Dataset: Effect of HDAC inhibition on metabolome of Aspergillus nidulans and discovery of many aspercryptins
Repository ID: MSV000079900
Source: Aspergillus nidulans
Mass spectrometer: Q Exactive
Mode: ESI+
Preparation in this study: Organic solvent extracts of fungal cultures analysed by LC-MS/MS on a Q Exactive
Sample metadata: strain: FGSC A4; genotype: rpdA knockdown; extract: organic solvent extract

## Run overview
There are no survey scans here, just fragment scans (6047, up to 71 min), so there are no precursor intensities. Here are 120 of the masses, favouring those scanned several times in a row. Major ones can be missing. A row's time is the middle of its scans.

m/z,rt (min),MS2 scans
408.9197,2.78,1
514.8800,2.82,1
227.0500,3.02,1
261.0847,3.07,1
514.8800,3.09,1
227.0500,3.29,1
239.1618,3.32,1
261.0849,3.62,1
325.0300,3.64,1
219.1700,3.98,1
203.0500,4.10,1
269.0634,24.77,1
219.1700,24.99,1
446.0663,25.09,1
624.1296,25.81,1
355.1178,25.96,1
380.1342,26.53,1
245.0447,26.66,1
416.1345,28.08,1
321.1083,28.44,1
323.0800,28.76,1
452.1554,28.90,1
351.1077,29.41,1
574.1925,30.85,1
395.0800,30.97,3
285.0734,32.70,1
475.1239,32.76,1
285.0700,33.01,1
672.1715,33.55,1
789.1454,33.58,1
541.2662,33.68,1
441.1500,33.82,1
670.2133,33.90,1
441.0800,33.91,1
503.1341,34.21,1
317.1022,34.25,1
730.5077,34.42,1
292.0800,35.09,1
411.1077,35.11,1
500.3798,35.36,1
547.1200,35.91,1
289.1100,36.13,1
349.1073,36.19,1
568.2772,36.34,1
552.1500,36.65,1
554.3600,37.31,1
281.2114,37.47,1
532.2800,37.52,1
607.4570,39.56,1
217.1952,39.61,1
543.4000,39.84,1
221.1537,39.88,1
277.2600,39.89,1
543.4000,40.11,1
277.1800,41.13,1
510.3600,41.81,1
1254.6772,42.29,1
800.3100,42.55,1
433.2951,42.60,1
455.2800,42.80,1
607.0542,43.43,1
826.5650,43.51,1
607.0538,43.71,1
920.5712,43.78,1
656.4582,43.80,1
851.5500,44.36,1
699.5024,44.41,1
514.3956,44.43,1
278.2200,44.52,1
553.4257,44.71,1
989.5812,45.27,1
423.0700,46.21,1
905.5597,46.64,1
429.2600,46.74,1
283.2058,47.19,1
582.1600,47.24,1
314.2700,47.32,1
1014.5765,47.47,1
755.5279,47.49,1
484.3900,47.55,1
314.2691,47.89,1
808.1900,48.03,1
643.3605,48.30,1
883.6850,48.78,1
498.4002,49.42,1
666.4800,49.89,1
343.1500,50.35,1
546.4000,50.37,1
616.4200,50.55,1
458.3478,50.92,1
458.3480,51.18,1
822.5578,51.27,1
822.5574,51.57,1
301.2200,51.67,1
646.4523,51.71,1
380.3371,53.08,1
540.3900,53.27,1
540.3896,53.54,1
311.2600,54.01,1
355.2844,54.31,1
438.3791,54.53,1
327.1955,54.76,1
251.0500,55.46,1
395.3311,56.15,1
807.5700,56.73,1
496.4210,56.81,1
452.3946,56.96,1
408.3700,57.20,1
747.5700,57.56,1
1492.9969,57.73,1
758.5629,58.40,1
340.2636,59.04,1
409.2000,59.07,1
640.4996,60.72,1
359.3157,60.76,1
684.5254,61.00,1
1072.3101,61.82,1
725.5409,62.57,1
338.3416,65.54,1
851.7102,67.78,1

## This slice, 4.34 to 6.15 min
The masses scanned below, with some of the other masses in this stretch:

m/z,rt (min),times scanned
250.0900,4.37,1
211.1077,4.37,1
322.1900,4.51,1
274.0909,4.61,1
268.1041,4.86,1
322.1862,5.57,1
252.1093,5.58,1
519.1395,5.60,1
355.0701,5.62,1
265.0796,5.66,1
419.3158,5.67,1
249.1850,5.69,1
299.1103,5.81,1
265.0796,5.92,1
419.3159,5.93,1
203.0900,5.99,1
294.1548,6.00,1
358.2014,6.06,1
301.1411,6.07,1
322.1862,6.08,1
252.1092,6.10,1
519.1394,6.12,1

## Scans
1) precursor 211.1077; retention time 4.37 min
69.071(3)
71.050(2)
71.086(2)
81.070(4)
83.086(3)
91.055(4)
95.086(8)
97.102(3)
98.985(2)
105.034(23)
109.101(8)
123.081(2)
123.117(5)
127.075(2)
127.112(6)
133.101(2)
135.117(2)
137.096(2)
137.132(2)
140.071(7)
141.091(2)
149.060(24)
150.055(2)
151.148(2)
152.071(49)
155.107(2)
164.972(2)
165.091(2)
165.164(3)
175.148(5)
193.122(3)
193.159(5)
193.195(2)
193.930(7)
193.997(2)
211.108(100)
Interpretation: Composition C10H15N2O3+; not identified further.
Assigned peaks: 211.108 precursor | 155.107 C9H15O2+ loss of CN2O | 152.071 C8H10NO2+ loss of C2H5NO | 150.055 C8H8NO2+ loss of C2H7NO | 149.060 C9H9O2+ loss of CH6N2O | 141.091 C8H13O2+ loss of C2H2N2O | 140.071 C7H10NO2+ loss of C3H5NO | 127.112 C8H15O+ loss of C2N2O2 | 127.075 C7H11O2+ loss of C3H4N2O | 123.117 C9H15+ loss of CN2O3 | 123.081 C8H11O+ loss of C2H4N2O2 | 109.101 C8H13+ | 105.034 C7H5O+ | 97.102 C7H13+ | 95.086 C7H11+ | 91.055 C7H7+ | 83.086 C6H11+ | 81.070 C6H9+ | 71.086 C5H11+ | 69.071 C5H9+

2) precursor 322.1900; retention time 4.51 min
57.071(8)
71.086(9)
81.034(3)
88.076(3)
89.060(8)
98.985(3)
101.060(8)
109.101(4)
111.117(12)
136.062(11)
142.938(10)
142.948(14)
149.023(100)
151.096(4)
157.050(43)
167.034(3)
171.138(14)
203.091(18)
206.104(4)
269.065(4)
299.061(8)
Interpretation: Low-mass fragments fit 111.117 C8H15+, 101.060 C5H9O2+, 89.060 C4H9O2+, 71.086 C5H11+.

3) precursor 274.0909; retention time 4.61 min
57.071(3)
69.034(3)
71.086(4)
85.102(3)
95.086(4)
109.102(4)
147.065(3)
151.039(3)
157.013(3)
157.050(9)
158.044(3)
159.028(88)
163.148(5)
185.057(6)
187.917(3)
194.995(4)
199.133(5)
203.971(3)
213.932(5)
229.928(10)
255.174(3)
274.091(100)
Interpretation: Ion C10H13N5NaO3+, likely [M+Na]+ of C10H13N5O3; structure open. This ion alone may not settle the call.
Assigned peaks: 274.091 precursor | 159.028 C5H4N4NaO+ | 157.050 C6H6N4Na+ | 95.086 C7H11+ | 71.086 C5H11+

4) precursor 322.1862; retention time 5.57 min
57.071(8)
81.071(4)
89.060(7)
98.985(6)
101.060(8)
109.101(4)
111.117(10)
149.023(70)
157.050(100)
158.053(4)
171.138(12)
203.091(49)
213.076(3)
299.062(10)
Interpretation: Ion C14H28NO7+, likely [M+NH4]+ of C14H24O7; structure open.
Assigned peaks: 203.091 C9H15O5+ | 171.138 C10H19O2+ | 157.050 C7H9O4+ | 149.023 C8H5O3+ | 111.117 C8H15+ | 101.060 C5H9O2+ | 89.060 C4H9O2+ | 57.071 C4H9+
Possible structures for C14H24O7 [M+NH4]+ (probability): CCCCOC(=O)CC(O)(CC(=O)OCC)C(=O)OCC (14%) | triethyl 2-ethoxypropane-1,2,3-tricarboxylate, CCOC(=O)CC(CC(=O)OCC)(OCC)C(=O)OCC (7%) | diethyl 2-(diethoxymethyl)-3-formylbutanedioate, CCOC(=O)C(C=O)C(C(=O)OCC)C(OCC)OCC (5%) | other (74%)

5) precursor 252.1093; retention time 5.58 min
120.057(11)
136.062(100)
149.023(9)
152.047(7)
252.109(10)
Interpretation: Ion C10H14N5O3+, likely [M+H]+ of C10H13N5O3; structure open.
Assigned peaks: 252.109 precursor | 136.062 C5H6N5+
Possible structures for C10H13N5O3 [M+H]+ (probability): Deoxyadenosine, Nc1ncnc2c1ncn2C1CC(O)C(CO)O1 (19%) | cordycepin, Nc1ncnc2c1ncn2C1OC(CO)CC1O (12%) | 5'-deoxyadenosine, CC1OC(n2cnc3c(N)ncnc32)C(O)C1O (6%) | other (63%)

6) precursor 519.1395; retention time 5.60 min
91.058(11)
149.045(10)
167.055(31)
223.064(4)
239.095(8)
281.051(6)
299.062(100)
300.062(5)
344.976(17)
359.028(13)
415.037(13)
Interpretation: Likely siloxane background ion.

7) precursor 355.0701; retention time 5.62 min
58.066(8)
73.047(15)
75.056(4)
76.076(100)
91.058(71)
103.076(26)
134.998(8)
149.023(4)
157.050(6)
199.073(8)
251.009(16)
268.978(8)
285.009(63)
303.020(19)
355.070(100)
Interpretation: Low-mass fragments fit 103.076 C5H11O2+, 76.076 C3H10NO+.

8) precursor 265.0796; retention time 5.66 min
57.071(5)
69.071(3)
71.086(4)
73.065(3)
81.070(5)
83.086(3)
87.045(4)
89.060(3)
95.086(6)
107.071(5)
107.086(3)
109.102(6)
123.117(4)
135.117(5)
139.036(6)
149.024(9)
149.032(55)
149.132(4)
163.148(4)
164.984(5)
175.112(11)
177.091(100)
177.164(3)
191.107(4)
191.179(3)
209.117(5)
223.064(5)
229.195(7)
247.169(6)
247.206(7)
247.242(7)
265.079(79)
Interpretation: No annotation.

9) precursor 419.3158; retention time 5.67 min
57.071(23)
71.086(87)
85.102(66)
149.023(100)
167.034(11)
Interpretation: Ion C26H43O4+, likely [M+H]+ of C26H42O4; structure open. Likely class: Benzene and substituted derivatives.
Assigned peaks: 167.034 C8H7O4+ | 149.023 C8H5O3+ | 85.102 C6H13+ | 71.086 C5H11+ | 57.071 C4H9+

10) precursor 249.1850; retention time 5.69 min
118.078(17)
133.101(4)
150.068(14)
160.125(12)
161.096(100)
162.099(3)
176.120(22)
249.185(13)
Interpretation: Ion C16H25O2+, likely [M+H]+ of C16H24O2; structure open.
Assigned peaks: 249.185 precursor | 176.120 C12H16O+• | 161.096 C11H13O+ loss of C5H12O | 160.125 C12H16+• | 150.068 C9H10O2+• | 118.078 C9H10+•

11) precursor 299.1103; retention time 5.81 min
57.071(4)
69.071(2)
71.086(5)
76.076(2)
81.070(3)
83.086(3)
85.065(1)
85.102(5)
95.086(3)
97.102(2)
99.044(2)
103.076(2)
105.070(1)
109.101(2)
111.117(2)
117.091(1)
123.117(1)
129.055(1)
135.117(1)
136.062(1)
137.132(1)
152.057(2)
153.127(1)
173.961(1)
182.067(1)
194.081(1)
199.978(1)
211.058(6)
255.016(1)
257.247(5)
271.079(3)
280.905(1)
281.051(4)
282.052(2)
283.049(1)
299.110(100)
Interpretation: [M+Na]+ of C12H20O7; probably Triethyl citrate, CCOC(=O)CC(O)(CC(=O)OCC)C(=O)OCC or a near isomer.
Assigned peaks: 299.110 precursor | 271.079 C10H16NaO7+ loss of C2H4 | 211.058 C8H12NaO5+ loss of C4H8O2 | 153.127 C10H17O+ | 137.132 C10H17+ | 135.117 C10H15+ | 129.055 C6H9O3+ | 123.117 C9H15+ | 117.091 C6H13O2+ | 111.117 C8H15+ | 109.101 C8H13+ | 105.070 C8H9+ | 103.076 C5H11O2+ | 99.044 C5H7O2+ | 97.102 C7H13+ | 95.086 C7H11+ | 85.102 C6H13+ | 85.065 C5H9O+ | 83.086 C6H11+ | 81.070 C6H9+ | 71.086 C5H11+ | 69.071 C5H9+ | 57.071 C4H9+
Possible structures for C12H20O7 [M+Na]+ (probability): Triethyl citrate, CCOC(=O)CC(O)(CC(=O)OCC)C(=O)OCC (28%) | other (72%)

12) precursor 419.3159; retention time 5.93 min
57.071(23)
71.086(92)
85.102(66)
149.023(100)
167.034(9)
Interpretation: Ion C26H43O4+, likely [M+H]+ of C26H42O4; structure open.
Assigned peaks: 167.034 C8H7O4+ | 149.023 C8H5O3+ | 85.102 C6H13+ | 71.086 C5H11+ | 57.071 C4H9+

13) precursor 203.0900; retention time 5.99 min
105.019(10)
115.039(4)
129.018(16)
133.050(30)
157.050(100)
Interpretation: Precursor loses C2H6O to 157.050. Low-mass fragments fit 105.019 C3H5O4+.

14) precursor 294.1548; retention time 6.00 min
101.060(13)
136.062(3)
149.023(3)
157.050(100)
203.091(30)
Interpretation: [M+NH4]+ of C12H20O7; probably Triethyl citrate, CCOC(=O)CC(O)(CC(=O)OCC)C(=O)OCC or a near isomer. Likely class: Carboxylic acids and derivatives.
Assigned peaks: 203.091 C9H15O5+ loss of C3H9NO2 | 157.050 C7H9O4+ | 101.060 C5H9O2+
Possible structures for C12H20O7 [M+NH4]+ (probability): Triethyl citrate, CCOC(=O)CC(O)(CC(=O)OCC)C(=O)OCC (42%) | other (58%)

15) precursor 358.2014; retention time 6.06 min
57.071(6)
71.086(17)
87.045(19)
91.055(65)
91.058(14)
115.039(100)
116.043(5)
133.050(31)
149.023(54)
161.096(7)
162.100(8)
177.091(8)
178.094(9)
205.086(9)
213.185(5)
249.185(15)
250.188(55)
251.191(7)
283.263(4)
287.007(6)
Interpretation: Ion C21H28NO4+, likely [M+NH4]+ of C21H24O4; structure open.
Assigned peaks: 249.185 C16H25O2+ | 205.086 C12H13O3+ | 177.091 C11H13O2+ | 161.096 C11H13O+ | 149.023 C8H5O3+ | 133.050 C5H9O4+ | 115.039 C5H7O3+ | 91.055 C7H7+ | 87.045 C4H7O2+ | 71.086 C5H11+ | 57.071 C4H9+

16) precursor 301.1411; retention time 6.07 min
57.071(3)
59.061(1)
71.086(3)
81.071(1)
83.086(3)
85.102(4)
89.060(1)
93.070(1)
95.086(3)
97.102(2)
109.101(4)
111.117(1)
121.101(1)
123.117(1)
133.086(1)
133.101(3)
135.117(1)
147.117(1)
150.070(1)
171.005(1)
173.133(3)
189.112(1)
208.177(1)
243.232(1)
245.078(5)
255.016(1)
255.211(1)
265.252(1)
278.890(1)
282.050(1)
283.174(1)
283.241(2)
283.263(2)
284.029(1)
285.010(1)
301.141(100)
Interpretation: Ion C16H22NaO4+, likely [M+Na]+ of C16H22O4; structure open.
Assigned peaks: 301.141 precursor | 245.078 C12H14NaO4+ loss of C4H8 | 189.112 C9H17O4+ | 173.133 C13H17+ | 147.117 C11H15+ | 135.117 C10H15+ | 133.101 C10H13+ | 123.117 C9H15+ | 121.101 C9H13+ | 111.117 C8H15+ | 109.101 C8H13+ | 97.102 C7H13+ | 95.086 C7H11+ | 93.070 C7H9+ | 85.102 C6H13+ | 83.086 C6H11+ | 81.071 C6H9+ | 71.086 C5H11+ | 57.071 C4H9+

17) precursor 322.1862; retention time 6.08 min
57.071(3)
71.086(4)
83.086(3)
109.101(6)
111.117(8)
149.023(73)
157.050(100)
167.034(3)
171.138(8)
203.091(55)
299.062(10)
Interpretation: Ion C14H28NO7+, likely [M+NH4]+ of C14H24O7; structure open.
Assigned peaks: 203.091 C9H15O5+ | 171.138 C10H19O2+ | 157.050 C7H9O4+ | 149.023 C8H5O3+ | 111.117 C8H15+ | 109.101 C8H13+
Possible structures for C14H24O7 [M+NH4]+ (probability): CCCCOC(=O)CC(O)(CC(=O)OCC)C(=O)OCC (14%) | triethyl 2-ethoxypropane-1,2,3-tricarboxylate, CCOC(=O)CC(CC(=O)OCC)(OCC)C(=O)OCC (7%) | diethyl 2-(diethoxymethyl)-3-formylbutanedioate, CCOC(=O)C(C=O)C(C(=O)OCC)C(OCC)OCC (5%) | other (74%)

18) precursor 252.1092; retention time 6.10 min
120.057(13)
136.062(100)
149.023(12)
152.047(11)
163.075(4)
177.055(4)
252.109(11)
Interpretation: [M+H]+ of C10H13N5O3; best candidate, uncertain: Deoxyadenosine, Nc1ncnc2c1ncn2C1CC(O)C(CO)O1.
Assigned peaks: 252.109 precursor | 152.047 C6H6N3O2+ | 136.062 C5H6N5+
Possible structures for C10H13N5O3 [M+H]+ (probability): Deoxyadenosine, Nc1ncnc2c1ncn2C1CC(O)C(CO)O1 (53%) | 5'-deoxyadenosine, CC1OC(n2cnc3c(N)ncnc32)C(O)C1O (5%) | other (42%)

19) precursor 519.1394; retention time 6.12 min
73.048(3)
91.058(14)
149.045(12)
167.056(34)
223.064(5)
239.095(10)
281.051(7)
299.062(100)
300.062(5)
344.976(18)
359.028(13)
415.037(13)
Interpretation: Likely siloxane background ion.

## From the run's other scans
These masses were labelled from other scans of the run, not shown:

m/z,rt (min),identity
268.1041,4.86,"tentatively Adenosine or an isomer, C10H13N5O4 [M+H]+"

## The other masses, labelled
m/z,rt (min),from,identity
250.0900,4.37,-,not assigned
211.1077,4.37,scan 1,C10H15N2O3+
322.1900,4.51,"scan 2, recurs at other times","not assigned (perhaps background, or a peak's tail)"
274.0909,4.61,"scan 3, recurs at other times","probably C10H13N5O3 [M+Na]+ (perhaps background, or a peak's tail)"
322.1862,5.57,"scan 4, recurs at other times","probably C14H24O7 [M+NH4]+ (perhaps background, or a peak's tail)"
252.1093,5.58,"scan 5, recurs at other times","probably C10H13N5O3 [M+H]+ (perhaps background, or a peak's tail)"
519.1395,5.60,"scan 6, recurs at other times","probably a siloxane background ion (perhaps background, or a peak's tail)"
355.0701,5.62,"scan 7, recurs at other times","not assigned (perhaps background, or a peak's tail)"
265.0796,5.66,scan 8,not assigned
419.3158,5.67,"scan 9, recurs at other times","probably C26H42O4 [M+H]+ (perhaps background, or a peak's tail)"
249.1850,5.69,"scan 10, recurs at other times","probably C16H24O2 [M+H]+ (perhaps background, or a peak's tail)"
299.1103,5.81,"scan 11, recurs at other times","likely Triethyl citrate or an isomer, C12H20O7 [M+Na]+, usually a lab contaminant (perhaps background, or a peak's tail)"
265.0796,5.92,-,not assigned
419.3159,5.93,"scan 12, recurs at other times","probably C26H42O4 [M+H]+ (perhaps background, or a peak's tail)"
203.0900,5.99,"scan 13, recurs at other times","not assigned (perhaps background, or a peak's tail)"
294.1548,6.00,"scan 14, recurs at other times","likely Triethyl citrate or an isomer, C12H20O7 [M+NH4]+, usually a lab contaminant (perhaps background, or a peak's tail)"
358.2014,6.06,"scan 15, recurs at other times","probably C21H24O4 [M+NH4]+ (perhaps background, or a peak's tail)"
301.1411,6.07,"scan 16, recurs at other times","probably C16H22O4 [M+Na]+ (perhaps background, or a peak's tail)"
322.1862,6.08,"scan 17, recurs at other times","probably C14H24O7 [M+NH4]+ (perhaps background, or a peak's tail)"
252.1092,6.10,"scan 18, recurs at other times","tentatively Deoxyadenosine, C10H13N5O3 [M+H]+ (perhaps background, or a peak's tail)"
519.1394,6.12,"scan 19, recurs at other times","probably a siloxane background ion (perhaps background, or a peak's tail)"